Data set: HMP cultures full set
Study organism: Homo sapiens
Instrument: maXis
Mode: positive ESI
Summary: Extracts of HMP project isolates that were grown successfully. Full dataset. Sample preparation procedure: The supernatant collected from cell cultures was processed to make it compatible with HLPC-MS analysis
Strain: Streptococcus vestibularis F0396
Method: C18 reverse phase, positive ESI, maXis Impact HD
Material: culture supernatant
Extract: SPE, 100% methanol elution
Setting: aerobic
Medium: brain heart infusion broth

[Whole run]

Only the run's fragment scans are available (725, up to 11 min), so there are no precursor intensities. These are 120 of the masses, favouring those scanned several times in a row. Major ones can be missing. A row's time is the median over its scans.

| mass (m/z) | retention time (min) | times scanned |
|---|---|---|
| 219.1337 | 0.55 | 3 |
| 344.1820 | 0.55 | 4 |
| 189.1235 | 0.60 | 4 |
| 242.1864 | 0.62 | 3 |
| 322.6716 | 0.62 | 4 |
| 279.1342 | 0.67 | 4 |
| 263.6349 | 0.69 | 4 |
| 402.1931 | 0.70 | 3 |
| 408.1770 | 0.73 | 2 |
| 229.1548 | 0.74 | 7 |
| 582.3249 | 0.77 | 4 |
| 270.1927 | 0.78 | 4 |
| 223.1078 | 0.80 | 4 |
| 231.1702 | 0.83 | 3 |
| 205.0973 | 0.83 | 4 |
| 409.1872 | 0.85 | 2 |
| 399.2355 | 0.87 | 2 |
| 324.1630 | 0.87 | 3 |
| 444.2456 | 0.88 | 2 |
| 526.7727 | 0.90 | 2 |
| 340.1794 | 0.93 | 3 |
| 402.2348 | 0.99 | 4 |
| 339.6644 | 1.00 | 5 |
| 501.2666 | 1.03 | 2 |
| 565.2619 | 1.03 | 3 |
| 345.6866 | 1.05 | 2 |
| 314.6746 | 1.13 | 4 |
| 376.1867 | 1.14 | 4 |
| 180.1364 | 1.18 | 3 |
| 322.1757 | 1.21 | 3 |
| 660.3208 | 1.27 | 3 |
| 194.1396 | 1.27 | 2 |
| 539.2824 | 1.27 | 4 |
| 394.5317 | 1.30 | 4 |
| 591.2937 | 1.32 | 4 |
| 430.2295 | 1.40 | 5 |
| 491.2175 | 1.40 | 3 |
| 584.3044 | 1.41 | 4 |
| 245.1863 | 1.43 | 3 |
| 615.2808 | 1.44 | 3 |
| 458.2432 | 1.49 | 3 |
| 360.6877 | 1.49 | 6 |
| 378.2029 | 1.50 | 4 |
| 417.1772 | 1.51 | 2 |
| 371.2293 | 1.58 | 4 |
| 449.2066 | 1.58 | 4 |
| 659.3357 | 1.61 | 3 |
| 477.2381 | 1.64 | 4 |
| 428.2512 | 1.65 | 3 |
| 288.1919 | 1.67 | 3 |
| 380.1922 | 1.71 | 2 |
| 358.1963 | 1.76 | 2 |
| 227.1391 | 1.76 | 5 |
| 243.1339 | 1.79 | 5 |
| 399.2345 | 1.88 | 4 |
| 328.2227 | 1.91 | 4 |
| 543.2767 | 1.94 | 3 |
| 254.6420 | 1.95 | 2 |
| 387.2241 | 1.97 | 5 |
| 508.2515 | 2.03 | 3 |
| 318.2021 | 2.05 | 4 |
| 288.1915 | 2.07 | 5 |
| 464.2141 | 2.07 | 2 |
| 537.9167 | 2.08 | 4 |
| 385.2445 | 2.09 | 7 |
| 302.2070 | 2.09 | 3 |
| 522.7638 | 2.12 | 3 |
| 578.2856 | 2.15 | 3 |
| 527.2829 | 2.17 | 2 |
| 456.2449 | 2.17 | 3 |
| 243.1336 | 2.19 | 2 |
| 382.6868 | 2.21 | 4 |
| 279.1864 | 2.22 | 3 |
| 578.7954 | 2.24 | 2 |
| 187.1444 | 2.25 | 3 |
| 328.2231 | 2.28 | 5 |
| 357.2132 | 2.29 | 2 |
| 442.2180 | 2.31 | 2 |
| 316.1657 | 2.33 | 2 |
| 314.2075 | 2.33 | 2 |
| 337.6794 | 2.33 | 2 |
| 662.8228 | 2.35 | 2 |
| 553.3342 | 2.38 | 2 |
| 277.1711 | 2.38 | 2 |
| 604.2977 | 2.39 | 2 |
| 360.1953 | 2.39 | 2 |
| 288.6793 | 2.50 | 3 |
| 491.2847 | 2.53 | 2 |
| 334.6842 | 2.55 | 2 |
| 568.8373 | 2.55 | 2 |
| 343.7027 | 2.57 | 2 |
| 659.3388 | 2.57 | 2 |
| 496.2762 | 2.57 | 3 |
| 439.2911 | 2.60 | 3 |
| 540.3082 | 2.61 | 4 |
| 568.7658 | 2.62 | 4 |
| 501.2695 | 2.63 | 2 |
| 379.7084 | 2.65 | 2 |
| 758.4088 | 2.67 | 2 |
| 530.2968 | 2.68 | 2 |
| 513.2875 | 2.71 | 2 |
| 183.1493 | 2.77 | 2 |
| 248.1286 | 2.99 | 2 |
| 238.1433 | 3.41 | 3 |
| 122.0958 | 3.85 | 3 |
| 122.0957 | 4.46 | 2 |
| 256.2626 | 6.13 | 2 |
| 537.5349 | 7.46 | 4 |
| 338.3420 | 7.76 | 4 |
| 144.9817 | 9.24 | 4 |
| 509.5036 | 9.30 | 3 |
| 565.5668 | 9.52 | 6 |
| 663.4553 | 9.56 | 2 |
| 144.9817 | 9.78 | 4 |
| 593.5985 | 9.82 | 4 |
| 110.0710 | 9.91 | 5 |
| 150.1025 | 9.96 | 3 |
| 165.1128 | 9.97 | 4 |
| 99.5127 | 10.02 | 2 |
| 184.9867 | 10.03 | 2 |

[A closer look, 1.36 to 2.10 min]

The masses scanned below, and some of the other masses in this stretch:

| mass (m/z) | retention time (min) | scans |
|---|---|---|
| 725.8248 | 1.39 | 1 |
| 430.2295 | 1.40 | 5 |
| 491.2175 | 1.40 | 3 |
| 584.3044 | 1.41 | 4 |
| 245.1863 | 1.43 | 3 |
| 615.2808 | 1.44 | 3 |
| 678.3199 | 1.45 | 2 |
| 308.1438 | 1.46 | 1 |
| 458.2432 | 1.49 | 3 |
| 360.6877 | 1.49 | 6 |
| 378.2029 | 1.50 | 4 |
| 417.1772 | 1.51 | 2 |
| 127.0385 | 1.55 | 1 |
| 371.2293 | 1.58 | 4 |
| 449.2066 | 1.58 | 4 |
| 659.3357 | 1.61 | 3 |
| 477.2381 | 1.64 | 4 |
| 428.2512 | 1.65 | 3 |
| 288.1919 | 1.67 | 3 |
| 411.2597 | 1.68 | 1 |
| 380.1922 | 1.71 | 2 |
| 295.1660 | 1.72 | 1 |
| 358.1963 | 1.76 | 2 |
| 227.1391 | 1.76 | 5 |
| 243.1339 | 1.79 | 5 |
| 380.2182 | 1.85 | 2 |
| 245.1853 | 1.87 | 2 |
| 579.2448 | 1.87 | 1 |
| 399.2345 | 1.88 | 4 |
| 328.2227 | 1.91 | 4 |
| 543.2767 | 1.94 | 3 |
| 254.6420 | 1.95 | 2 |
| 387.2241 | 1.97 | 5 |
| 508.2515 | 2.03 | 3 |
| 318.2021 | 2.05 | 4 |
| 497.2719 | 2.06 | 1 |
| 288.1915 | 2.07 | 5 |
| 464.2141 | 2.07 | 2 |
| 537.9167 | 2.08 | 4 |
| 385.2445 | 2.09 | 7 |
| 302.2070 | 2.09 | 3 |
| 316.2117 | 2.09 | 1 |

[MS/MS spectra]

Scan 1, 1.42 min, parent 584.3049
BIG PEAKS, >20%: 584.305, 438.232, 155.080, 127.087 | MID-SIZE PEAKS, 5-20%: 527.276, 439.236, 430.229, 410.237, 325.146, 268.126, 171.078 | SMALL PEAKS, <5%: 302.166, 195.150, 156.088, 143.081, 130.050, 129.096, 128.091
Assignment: Ion C25H42N7O9+, likely [M+H]+ of C25H41N7O9; structure open. A better scan would help confirm this.
Assigned peaks: 127.087 C6H11N2O+ | 130.050 C5H8NO3+ | 143.081 C6H11N2O2+ | 155.080 C7H11N2O2+ | 156.088 C5H10N5O+ | 171.078 C10H9N3+• | 584.305 precursor

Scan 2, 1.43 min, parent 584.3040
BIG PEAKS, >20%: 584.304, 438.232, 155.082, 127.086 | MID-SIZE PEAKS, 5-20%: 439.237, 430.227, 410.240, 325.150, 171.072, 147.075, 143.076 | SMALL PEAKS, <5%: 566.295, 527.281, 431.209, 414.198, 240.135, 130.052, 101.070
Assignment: Ion C25H42N7O9+, likely [M+H]+ of C25H41N7O9; structure open. A better scan would help confirm this.
Assigned peaks: 101.070 C4H9N2O+ | 127.086 C6H11N2O+ | 147.075 C5H11N2O3+ | 155.082 C7H11N2O2+ | 414.198 C17H28N5O7+ loss of C8H14N2O2 | 431.209 C18H31N4O8+ loss of C7H11N3O | 527.281 C23H39N6O8+ loss of C2H3NO | 566.295 C25H40N7O8+ loss of H2O | 584.304 precursor

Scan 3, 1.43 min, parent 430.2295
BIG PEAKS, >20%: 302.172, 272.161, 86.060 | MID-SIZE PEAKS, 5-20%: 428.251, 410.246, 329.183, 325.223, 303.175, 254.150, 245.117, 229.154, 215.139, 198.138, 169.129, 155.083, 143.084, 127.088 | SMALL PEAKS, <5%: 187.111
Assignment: Ion C18H32N5O7+, likely [M+H]+ of C18H31N5O7; structure open. Likely class: Carboxylic acids and derivatives. A better scan would help confirm this.
Chance of each structure for C18H31N5O7 [M+H]+: CC(C)CC(NC(=O)CN)C(=O)N1CC(O)CC1C(=O)NCC(=O)NC(C)C(=O)O (in silico), p=0.08 | CCC(C)C(NC(=O)CN)C(=O)N1CC(O)CC1C(=O)NCC(=O)NC(C)C(=O)O (in silico), p=0.03 | none of these, p=0.89
Assigned peaks: 86.060 C4H8NO+ | 187.111 C13H15O+ | 215.139 C10H19N2O3+ | 229.154 C11H21N2O3+ | 245.117 C15H17O3+ | 254.150 C12H20N3O3+ loss of C6H12N2O4 | 272.161 C12H22N3O4+ loss of C6H10N2O3 | 325.223 C16H29N4O3+ loss of C2H3NO4

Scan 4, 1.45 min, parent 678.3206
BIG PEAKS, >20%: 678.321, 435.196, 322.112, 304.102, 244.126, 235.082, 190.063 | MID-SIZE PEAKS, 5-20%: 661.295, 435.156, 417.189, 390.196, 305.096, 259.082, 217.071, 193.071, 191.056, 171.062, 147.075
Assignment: Best ion formula, uncertain: C29H44N9O10+. A better scan would help confirm this.
Assigned peaks: 190.063 C11H10O3+• | 191.056 C8H7N4O2+ | 435.156 C13H23N8O9+ | 661.295 C29H41N8O10+ loss of NH3 | 678.321 precursor

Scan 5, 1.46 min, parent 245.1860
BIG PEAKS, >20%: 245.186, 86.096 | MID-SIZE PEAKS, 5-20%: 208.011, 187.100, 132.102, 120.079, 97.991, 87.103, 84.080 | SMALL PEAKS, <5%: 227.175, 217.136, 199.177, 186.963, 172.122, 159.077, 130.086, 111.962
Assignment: Likely H-Ile-Leu-OH, CCC(C)C(N)C(=O)NC(CC(C)C)C(=O)O or a close isomer (C12H24N2O3, [M+H]+). Likely class: Carboxylic acids and derivatives.
Assigned peaks: 84.080 C5H10N+ loss of C7H15NO3 | 86.096 C5H12N+ loss of C7H13NO3 | 132.102 C6H14NO2+ loss of C6H11NO | 159.077 C6H11N2O3+ loss of C6H14 | 245.186 precursor

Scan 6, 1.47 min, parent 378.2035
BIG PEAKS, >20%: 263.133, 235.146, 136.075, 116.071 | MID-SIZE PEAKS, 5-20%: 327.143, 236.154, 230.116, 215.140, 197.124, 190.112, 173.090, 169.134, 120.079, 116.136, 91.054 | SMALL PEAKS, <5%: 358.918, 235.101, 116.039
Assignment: Ion C19H28N3O5+, likely [M+H]+ of C19H27N3O5; structure open. Likely class: Carboxylic acids and derivatives.
Chance of each structure for C19H27N3O5 [M+H]+: Val-Tyr-Pro, CC(C)C(N)C(=O)NC(Cc1ccc(O)cc1)C(=O)N1CCCC1C(=O)O, p=0.27 | Tyr-Val-Pro, CC(C)C(NC(=O)C(N)Cc1ccc(O)cc1)C(=O)N1CCCC1C(=O)O, p=0.20 | none of these, p=0.53
Assigned peaks: 91.054 C7H7+ | 116.071 C5H10NO2+ | 120.079 C8H10N+ | 136.075 C8H10NO+ | 169.134 C9H17N2O+ | 173.090 C7H13N2O3+ | 230.116 C14H16NO2+ loss of C5H12N2O3 | 235.146 C18H19+

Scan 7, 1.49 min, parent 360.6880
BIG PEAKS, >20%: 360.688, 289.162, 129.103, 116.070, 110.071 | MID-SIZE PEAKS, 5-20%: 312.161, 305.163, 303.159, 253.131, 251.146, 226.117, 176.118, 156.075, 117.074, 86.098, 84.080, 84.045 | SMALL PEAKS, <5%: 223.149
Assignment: Small ions: 129.103 C6H13N2O+, 116.070 C5H10NO2+, 84.080 C5H10N+, 84.045 C4H6NO+. Commonly read as 84.080 (lysine or pipecolate immonium), though other structures fit.

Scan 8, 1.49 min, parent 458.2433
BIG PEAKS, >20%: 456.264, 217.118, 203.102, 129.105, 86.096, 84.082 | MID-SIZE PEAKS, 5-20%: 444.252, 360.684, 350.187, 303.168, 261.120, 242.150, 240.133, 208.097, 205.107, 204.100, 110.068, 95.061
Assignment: Small ions: 86.096 C5H12N+, 84.082 C5H10N+. Commonly read as 86.096 (leucine or isoleucine immonium), 84.082 (lysine or pipecolate immonium), though other structures fit.

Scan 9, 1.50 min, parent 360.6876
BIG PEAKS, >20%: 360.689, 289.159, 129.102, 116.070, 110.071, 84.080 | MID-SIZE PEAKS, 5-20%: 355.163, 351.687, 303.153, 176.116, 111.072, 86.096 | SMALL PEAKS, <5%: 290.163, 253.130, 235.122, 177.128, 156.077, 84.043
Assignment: Small ions: 116.070 C5H10NO2+, 86.096 C5H12N+, 84.080 C5H10N+. Commonly read as 84.080 (lysine or pipecolate immonium), though other structures fit.

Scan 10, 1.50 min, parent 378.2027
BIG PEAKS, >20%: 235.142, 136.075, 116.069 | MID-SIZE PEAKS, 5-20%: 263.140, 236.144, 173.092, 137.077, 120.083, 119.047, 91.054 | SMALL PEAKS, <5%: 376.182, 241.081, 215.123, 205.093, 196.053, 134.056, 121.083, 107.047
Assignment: Ion formula C19H28N3O5+; adduct and structure open. Likely class: Carboxylic acids and derivatives.
Assigned peaks: 91.054 C7H7+ | 136.075 C8H10NO+ | 173.092 C7H13N2O3+ | 235.142 C13H19N2O2+ loss of C6H9NO3

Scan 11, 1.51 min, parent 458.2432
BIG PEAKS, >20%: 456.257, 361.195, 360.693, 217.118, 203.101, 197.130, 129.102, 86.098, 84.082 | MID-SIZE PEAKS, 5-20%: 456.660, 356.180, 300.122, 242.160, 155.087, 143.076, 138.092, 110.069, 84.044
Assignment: Small ions: 84.044 C4H6NO+.

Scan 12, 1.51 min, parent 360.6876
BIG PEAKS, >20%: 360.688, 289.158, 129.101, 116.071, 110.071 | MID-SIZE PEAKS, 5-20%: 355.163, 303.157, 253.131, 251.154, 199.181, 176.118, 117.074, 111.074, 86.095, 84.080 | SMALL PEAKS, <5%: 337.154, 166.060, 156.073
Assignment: Small ions: 116.071 C5H10NO2+, 86.095 C5H12N+, 84.080 C5H10N+.

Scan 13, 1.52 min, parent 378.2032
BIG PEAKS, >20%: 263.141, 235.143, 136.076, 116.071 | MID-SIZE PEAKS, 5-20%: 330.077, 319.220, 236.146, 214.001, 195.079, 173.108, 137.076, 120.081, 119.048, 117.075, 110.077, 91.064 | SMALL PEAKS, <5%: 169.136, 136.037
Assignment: Likely Tyr-Val-Pro, CC(C)C(NC(=O)C(N)Cc1ccc(O)cc1)C(=O)N1CCCC1C(=O)O or a close isomer (C19H27N3O5, [M+H]+). Likely class: Carboxylic acids and derivatives.
Assigned peaks: 116.071 C5H10NO2+ | 119.048 C8H7O+ | 120.081 C8H10N+ | 136.076 C8H10NO+ | 195.079 C14H11O+ | 235.143 C13H19N2O2+ loss of C6H9NO3 | 263.141 C17H17N3+•

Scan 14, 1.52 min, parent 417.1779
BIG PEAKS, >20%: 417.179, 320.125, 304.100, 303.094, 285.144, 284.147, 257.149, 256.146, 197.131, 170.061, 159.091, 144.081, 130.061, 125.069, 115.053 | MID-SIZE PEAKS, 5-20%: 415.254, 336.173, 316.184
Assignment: Small ions: 159.091 C10H11N2+, 144.081 C10H10N+. Commonly read as 159.091 (tryptophan immonium), though other structures fit.

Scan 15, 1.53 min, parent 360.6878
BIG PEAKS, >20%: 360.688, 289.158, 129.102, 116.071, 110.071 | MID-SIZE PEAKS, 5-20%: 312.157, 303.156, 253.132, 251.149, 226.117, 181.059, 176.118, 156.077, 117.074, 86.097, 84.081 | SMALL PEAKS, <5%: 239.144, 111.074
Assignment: Small ions: 116.071 C5H10NO2+, 86.097 C5H12N+, 84.081 C5H10N+.

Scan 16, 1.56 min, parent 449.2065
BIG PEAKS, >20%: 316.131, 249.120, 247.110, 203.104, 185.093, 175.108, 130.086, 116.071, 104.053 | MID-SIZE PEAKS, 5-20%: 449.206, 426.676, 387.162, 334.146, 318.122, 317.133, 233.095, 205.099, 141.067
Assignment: Likely CSCCC(NC(=O)C(NC(=O)C(N)C(C)O)C(C)O)C(=O)N1CCCC1C(=O)O or a close isomer (C18H32N4O7S, [M+H]+). Likely class: Carboxylic acids and derivatives.
Assigned peaks: 104.053 C4H10NS+ | 116.071 C5H10NO2+ | 130.086 C6H12NO2+ | 175.108 C7H15N2O3+ | 185.093 C11H11N3+• | 203.104 C11H13N3O+• | 247.110 C10H19N2O3S+ | 316.131 C13H22N3O4S+ loss of C5H11NO3 | 449.206 precursor

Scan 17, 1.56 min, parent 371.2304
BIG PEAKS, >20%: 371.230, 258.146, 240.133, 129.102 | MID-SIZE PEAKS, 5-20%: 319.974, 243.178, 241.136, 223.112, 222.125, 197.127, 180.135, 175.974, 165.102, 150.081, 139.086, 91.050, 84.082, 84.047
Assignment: Ion C17H31N4O5+, likely [M+H]+ of C17H30N4O5; structure open. A better scan would help confirm this.
Assigned peaks: 91.050 C2H7N2O2+ | 129.102 C6H13N2O+ | 139.086 C7H11N2O+ | 165.102 C9H13N2O+ | 180.135 C9H16N4+• | 197.127 C10H17N2O2+ loss of C7H14N2O3 | 240.133 C11H18N3O3+ loss of C6H13NO2 | 371.230 precursor

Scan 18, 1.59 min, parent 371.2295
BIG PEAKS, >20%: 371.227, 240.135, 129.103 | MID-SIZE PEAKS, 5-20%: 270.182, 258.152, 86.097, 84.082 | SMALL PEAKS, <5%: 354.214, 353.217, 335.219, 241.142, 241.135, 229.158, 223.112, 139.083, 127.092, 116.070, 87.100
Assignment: Ion C17H31N4O5+, likely [M+H]+ of C17H30N4O5; structure open. A better scan would help confirm this.
Assigned peaks: 84.082 C5H10N+ | 86.097 C5H12N+ | 116.070 C5H10NO2+ | 129.103 C6H13N2O+ | 240.135 C11H18N3O3+ loss of C6H13NO2 | 241.142 C13H21O4+ loss of C4H10N4O | 353.217 C17H29N4O4+ loss of H2O | 371.227 precursor

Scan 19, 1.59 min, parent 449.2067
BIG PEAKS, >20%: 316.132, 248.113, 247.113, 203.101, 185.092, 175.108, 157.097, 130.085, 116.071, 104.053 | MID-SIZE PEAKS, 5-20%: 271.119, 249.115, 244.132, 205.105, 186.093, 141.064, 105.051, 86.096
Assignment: Likely CSCCC(NC(=O)C(NC(=O)C(N)C(C)O)C(C)O)C(=O)N1CCCC1C(=O)O or a close isomer (C18H32N4O7S, [M+H]+). Likely class: Carboxylic acids and derivatives.
Assigned peaks: 86.096 C5H12N+ | 104.053 C4H10NS+ | 116.071 C5H10NO2+ | 157.097 C7H13N2O2+ | 175.108 C7H15N2O3+ | 185.092 C8H13N2O3+ | 203.101 C8H15N2O4+ | 244.132 C15H18NO2+ | 247.113 C15H19OS+ | 248.113 C10H18NO6+ | 316.132 C13H22N3O4S+ loss of C5H11NO3

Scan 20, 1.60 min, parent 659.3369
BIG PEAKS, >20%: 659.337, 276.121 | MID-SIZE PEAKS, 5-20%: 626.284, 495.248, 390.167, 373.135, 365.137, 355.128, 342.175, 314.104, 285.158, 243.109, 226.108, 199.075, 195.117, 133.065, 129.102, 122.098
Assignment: Ion C27H47N8O11+, likely [M+H]+ of C27H46N8O11; structure open. A better scan would help confirm this.
Assigned peaks: 129.102 C6H13N2O+ | 133.065 C9H9O+ | 195.117 C15H15+ | 199.075 C13H11O2+ | 373.135 C14H21N4O8+ | 626.284 C27H42N6O11+• | 659.337 precursor

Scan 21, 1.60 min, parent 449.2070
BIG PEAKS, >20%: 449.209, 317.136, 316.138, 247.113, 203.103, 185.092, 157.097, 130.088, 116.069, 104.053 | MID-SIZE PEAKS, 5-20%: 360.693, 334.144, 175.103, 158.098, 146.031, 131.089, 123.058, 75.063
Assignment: Likely CSCCC(NC(=O)C(NC(=O)C(N)C(C)O)C(C)O)C(=O)N1CCCC1C(=O)O or a close isomer (C18H32N4O7S, [M+H]+). Likely class: Carboxylic acids and derivatives.
Assigned peaks: 104.053 C4H10NS+ | 116.069 C5H10NO2+ | 123.058 C3H11N2OS+ | 157.097 C7H13N2O2+ | 158.098 C8H16NS+ | 185.092 C8H13N2O3+ | 203.103 C8H15N2O4+ | 247.113 C15H19OS+ | 316.138 C14H22NO7+ loss of C4H11N3S | 449.209 precursor

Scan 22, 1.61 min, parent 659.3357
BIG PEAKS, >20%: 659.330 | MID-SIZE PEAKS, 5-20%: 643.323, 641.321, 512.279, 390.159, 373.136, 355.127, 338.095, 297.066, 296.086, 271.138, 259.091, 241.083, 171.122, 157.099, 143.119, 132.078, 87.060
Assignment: Ion C27H47N8O11+, likely [M+H]+ of C27H46N8O11; structure open. Likely class: Polypeptides. A better scan would help confirm this.
Assigned peaks: 373.136 C14H21N4O8+ | 641.321 C27H45N8O10+ loss of H2O | 659.330 precursor

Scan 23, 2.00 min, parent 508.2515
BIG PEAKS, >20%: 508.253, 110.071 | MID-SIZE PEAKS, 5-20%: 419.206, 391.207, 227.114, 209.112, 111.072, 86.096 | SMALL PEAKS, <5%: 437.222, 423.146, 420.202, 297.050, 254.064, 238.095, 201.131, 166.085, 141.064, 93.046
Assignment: Ion C22H34N7O7+, likely [M+H]+ of C22H33N7O7; structure open. A better scan would help confirm this.
Assigned peaks: 86.096 C5H12N+ | 93.046 C5H5N2+ | 110.071 C5H8N3+ | 166.085 C9H12NO2+ | 209.112 C7H17N2O5+ | 227.114 C9H15N4O3+ | 391.207 C18H27N6O4+ loss of C4H7NO3 | 508.253 precursor

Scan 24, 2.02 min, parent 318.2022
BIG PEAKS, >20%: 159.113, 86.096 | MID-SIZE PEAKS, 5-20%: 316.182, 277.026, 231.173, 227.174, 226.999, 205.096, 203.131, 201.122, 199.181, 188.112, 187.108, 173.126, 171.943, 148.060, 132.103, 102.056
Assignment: Best ion formula, uncertain: C14H28N3O5+. Likely class: Carboxylic acids and derivatives.
Chance of each structure for C14H27N3O5 [M+H]+: Ser-Val-Leu, CC(C)CC(NC(=O)C(NC(=O)C(N)CO)C(C)C)C(=O)O, p=0.16 | Ser-Val-Ile, CCC(C)C(NC(=O)C(NC(=O)C(N)CO)C(C)C)C(=O)O, p=0.10 | Leu-Ser-Val, CC(C)CC(N)C(=O)NC(CO)C(=O)NC(C(=O)O)C(C)C, p=0.05 | none of these, p=0.69
Assigned peaks: 86.096 C5H12N+ | 102.056 C4H8NO2+ | 148.060 C5H10NO4+ loss of C9H18N2O | 159.113 C7H15N2O2+ loss of C7H13NO3 | 187.108 C8H15N2O3+ loss of C6H13NO2 | 199.181 C11H23N2O+ loss of C3H5NO4 | 201.122 C9H17N2O3+ loss of C5H11NO2 | 205.096 C11H13N2O2+ | 227.174 C12H23N2O2+ loss of C2H5NO3

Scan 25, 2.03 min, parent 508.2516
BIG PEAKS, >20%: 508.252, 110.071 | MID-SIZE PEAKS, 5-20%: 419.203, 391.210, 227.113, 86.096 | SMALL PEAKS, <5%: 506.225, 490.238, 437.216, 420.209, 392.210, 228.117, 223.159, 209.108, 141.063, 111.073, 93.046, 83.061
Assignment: Ion C22H34N7O7+, likely [M+H]+ of C22H33N7O7; structure open. Likely class: Polypeptides.
Chance of each structure for C22H33N7O7 [M+H]+: CC(C)CC(NC(=O)CNC(=O)C1CCC(=O)N1)C(=O)NC(Cc1cnc[nH]1)C(=O)NC(C)C(=O)O (in silico), p=0.12 | CCC(C)C(NC(=O)CNC(=O)C1CCC(=O)N1)C(=O)NC(Cc1cnc[nH]1)C(=O)NC(C)C(=O)O (in silico), p=0.07 | none of these, p=0.81
Assigned peaks: 86.096 C5H12N+ | 93.046 C5H5N2+ | 110.071 C5H8N3+ | 209.108 C14H13N2+ | 392.210 C15H30N5O7+ loss of C7H4N2 | 419.203 C19H27N6O5+ loss of C3H7NO2 | 490.238 C22H32N7O6+ loss of H2O | 508.252 precursor

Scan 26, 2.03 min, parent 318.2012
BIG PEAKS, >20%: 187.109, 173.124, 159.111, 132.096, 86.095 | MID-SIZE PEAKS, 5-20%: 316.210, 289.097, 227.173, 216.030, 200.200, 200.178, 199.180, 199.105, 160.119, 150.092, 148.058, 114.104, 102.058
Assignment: Ion C14H28N3O5+, likely [M+H]+ of C14H27N3O5; structure open. Likely class: Carboxylic acids and derivatives.
Chance of each structure for C14H27N3O5 [M+H]+: Ser-Val-Ile, CCC(C)C(NC(=O)C(NC(=O)C(N)CO)C(C)C)C(=O)O, p=0.34 | Ser-Val-Leu, CC(C)CC(NC(=O)C(NC(=O)C(N)CO)C(C)C)C(=O)O, p=0.10 | Val-Ser-Ile, CCC(C)C(NC(=O)C(CO)NC(=O)C(N)C(C)C)C(=O)O, p=0.04 | none of these, p=0.52
Assigned peaks: 150.092 C9H12NO+ | 159.111 C7H15N2O2+ loss of C7H13NO3 | 187.109 C11H13N3+• | 199.180 C11H23N2O+ loss of C3H5NO4 | 200.200 C12H26NO+ loss of C2H2N2O4 | 227.173 C12H23N2O2+ loss of C2H5NO3

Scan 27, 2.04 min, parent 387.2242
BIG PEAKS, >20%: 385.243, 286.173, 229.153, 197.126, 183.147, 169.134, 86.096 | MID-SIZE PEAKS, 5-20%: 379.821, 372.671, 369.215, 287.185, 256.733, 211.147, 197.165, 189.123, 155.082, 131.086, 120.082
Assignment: Best ion formula, uncertain: C17H31N4O6+. A better scan would help confirm this.
Assigned peaks: 86.096 C5H12N+ | 131.086 C10H11+ | 189.123 C8H17N2O3+ loss of C9H14N2O3 | 197.165 C11H21N2O+ loss of C6H10N2O5 | 229.153 C11H21N2O3+ loss of C6H10N2O3 | 286.173 C13H24N3O4+ loss of C4H7NO2

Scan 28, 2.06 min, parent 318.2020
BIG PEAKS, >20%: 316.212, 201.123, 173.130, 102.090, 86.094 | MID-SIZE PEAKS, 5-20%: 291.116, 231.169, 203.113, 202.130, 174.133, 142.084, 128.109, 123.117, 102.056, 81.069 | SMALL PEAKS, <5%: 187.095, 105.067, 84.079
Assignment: Best ion formula, uncertain: C14H28N3O5+. A better scan would help confirm this.

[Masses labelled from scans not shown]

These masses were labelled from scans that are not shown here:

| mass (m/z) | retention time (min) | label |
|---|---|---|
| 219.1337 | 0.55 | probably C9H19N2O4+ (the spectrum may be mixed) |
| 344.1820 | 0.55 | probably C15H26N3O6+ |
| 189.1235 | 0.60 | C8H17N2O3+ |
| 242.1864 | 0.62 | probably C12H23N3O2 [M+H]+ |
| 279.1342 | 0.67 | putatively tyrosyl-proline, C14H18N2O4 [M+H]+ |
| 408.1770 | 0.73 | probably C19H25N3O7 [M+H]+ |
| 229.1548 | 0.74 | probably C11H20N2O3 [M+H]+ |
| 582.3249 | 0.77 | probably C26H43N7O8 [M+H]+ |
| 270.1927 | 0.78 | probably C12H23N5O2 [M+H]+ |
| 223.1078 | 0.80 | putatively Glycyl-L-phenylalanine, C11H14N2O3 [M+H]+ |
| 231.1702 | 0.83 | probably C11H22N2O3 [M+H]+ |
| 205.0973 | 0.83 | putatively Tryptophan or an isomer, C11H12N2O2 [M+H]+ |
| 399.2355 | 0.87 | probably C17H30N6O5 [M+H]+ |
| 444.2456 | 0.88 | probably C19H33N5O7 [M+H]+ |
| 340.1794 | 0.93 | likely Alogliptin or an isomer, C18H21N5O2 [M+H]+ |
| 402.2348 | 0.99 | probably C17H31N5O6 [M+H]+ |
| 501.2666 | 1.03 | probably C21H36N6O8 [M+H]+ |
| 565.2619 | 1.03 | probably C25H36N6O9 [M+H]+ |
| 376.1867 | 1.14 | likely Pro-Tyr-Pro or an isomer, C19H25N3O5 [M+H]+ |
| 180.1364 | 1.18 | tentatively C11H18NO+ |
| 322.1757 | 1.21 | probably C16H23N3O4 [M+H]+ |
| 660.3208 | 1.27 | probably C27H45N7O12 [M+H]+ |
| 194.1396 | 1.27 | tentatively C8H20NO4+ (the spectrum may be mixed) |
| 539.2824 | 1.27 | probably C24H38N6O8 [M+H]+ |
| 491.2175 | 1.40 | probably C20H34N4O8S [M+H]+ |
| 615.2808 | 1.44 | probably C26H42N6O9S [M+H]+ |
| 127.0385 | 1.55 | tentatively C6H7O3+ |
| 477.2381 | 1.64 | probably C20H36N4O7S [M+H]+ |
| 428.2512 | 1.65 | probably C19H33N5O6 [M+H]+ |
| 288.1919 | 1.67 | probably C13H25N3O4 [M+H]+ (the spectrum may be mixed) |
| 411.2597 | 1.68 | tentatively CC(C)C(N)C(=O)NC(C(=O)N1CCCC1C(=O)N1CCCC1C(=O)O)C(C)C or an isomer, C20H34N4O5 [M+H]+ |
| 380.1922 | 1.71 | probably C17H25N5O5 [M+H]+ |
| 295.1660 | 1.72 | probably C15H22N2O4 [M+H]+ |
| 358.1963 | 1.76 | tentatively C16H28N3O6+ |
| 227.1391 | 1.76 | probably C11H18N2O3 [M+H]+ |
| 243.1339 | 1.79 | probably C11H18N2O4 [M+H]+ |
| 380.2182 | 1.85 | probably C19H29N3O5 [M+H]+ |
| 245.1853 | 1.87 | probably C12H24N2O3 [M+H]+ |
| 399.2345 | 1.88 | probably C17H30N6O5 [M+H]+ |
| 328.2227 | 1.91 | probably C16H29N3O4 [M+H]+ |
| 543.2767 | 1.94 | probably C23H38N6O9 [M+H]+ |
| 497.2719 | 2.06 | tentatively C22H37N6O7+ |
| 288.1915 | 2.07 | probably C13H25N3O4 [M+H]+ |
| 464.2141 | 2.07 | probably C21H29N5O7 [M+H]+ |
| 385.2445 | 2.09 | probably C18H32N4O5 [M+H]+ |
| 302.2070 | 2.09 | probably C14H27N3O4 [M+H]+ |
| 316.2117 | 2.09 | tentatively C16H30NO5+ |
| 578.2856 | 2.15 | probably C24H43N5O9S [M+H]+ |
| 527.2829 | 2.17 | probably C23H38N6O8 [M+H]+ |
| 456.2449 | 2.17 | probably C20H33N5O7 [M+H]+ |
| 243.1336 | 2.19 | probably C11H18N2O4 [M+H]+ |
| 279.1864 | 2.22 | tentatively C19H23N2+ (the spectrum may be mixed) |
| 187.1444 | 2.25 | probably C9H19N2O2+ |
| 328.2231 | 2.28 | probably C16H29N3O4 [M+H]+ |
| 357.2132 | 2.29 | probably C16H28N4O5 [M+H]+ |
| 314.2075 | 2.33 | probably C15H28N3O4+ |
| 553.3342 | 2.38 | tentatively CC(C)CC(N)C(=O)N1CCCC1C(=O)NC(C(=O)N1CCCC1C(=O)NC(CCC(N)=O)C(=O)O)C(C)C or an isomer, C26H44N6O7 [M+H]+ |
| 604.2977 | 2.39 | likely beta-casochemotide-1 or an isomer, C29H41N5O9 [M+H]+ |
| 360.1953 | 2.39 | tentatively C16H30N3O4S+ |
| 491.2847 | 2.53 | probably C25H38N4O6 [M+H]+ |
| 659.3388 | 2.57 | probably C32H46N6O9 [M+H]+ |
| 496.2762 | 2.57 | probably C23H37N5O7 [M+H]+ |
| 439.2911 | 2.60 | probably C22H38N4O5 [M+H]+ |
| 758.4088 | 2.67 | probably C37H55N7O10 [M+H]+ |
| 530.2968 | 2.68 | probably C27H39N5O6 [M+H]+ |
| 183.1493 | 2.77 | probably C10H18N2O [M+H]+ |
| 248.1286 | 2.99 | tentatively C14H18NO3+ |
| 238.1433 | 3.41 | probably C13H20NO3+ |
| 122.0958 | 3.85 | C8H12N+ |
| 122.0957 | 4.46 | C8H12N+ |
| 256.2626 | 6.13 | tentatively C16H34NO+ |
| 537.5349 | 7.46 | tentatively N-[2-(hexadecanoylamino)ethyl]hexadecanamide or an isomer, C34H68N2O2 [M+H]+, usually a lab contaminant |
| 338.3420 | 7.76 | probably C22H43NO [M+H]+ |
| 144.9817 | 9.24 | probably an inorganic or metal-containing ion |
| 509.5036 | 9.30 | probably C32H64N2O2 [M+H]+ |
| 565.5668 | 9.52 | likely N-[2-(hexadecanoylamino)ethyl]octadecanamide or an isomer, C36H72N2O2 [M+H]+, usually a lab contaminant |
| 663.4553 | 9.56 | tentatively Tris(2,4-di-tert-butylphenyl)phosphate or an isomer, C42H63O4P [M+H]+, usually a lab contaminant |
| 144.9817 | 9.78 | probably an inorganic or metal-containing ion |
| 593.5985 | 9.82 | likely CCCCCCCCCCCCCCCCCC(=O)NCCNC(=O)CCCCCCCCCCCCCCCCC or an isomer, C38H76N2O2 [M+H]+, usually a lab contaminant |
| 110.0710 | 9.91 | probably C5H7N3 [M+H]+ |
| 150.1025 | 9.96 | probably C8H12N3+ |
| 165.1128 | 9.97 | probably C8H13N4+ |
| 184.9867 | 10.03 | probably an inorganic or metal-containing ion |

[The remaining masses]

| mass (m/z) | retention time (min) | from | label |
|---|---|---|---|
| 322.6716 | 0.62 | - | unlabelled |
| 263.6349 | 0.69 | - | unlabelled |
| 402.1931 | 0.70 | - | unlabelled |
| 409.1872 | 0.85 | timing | probably [2M+H]+ of the molecule that gives 205.0973 (putatively Tryptophan or an isomer) |
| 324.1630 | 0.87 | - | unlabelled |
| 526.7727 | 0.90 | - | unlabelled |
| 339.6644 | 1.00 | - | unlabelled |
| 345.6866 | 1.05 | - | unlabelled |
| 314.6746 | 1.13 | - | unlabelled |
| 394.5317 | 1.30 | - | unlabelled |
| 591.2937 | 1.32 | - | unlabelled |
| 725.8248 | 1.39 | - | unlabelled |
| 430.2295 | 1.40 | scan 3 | probably C18H31N5O7 [M+H]+ |
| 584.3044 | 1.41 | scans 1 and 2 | probably C25H41N7O9 [M+H]+ |
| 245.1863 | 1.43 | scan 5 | likely H-Ile-Leu-OH or an isomer, C12H24N2O3 [M+H]+ |
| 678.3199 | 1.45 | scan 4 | tentatively C29H44N9O10+ |
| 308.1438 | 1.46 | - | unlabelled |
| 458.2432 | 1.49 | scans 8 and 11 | unlabelled |
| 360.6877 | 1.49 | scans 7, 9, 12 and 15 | unlabelled |
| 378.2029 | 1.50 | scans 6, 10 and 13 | likely Tyr-Val-Pro or an isomer, C19H27N3O5 [M+H]+ |
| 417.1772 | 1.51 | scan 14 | unlabelled |
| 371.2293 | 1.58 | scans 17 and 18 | probably C17H30N4O5 [M+H]+ |
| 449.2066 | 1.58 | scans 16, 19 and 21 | likely CSCCC(NC(=O)C(NC(=O)C(N)C(C)O)C(C)O)C(=O)N1CCCC1C(=O)O or an isomer, C18H32N4O7S [M+H]+ |
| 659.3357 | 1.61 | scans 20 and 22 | probably C27H46N8O11 [M+H]+ |
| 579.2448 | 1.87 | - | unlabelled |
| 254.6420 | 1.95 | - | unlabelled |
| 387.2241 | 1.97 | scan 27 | tentatively C17H31N4O6+ |
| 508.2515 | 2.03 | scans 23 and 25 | probably C22H33N7O7 [M+H]+ |
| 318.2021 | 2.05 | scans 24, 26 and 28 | probably C14H27N3O5 [M+H]+ |
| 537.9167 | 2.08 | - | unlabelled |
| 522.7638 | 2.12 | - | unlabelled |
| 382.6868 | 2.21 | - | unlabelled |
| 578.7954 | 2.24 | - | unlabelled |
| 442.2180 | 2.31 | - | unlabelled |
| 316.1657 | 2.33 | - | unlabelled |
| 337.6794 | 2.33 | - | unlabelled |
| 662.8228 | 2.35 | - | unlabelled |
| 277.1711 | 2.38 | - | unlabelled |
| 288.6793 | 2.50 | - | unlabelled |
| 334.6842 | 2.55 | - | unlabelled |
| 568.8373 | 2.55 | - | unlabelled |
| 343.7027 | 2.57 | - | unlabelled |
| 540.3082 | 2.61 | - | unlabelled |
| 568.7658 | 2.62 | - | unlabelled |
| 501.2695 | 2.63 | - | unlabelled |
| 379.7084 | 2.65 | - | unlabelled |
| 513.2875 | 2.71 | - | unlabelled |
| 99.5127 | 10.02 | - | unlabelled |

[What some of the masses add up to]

- At 0.83 min, 2 masses probably come from one molecule, putatively Tryptophan or an isomer (C11H12N2O2): 205.0973 [M+H]+ and 409.1872 [2M+H]+.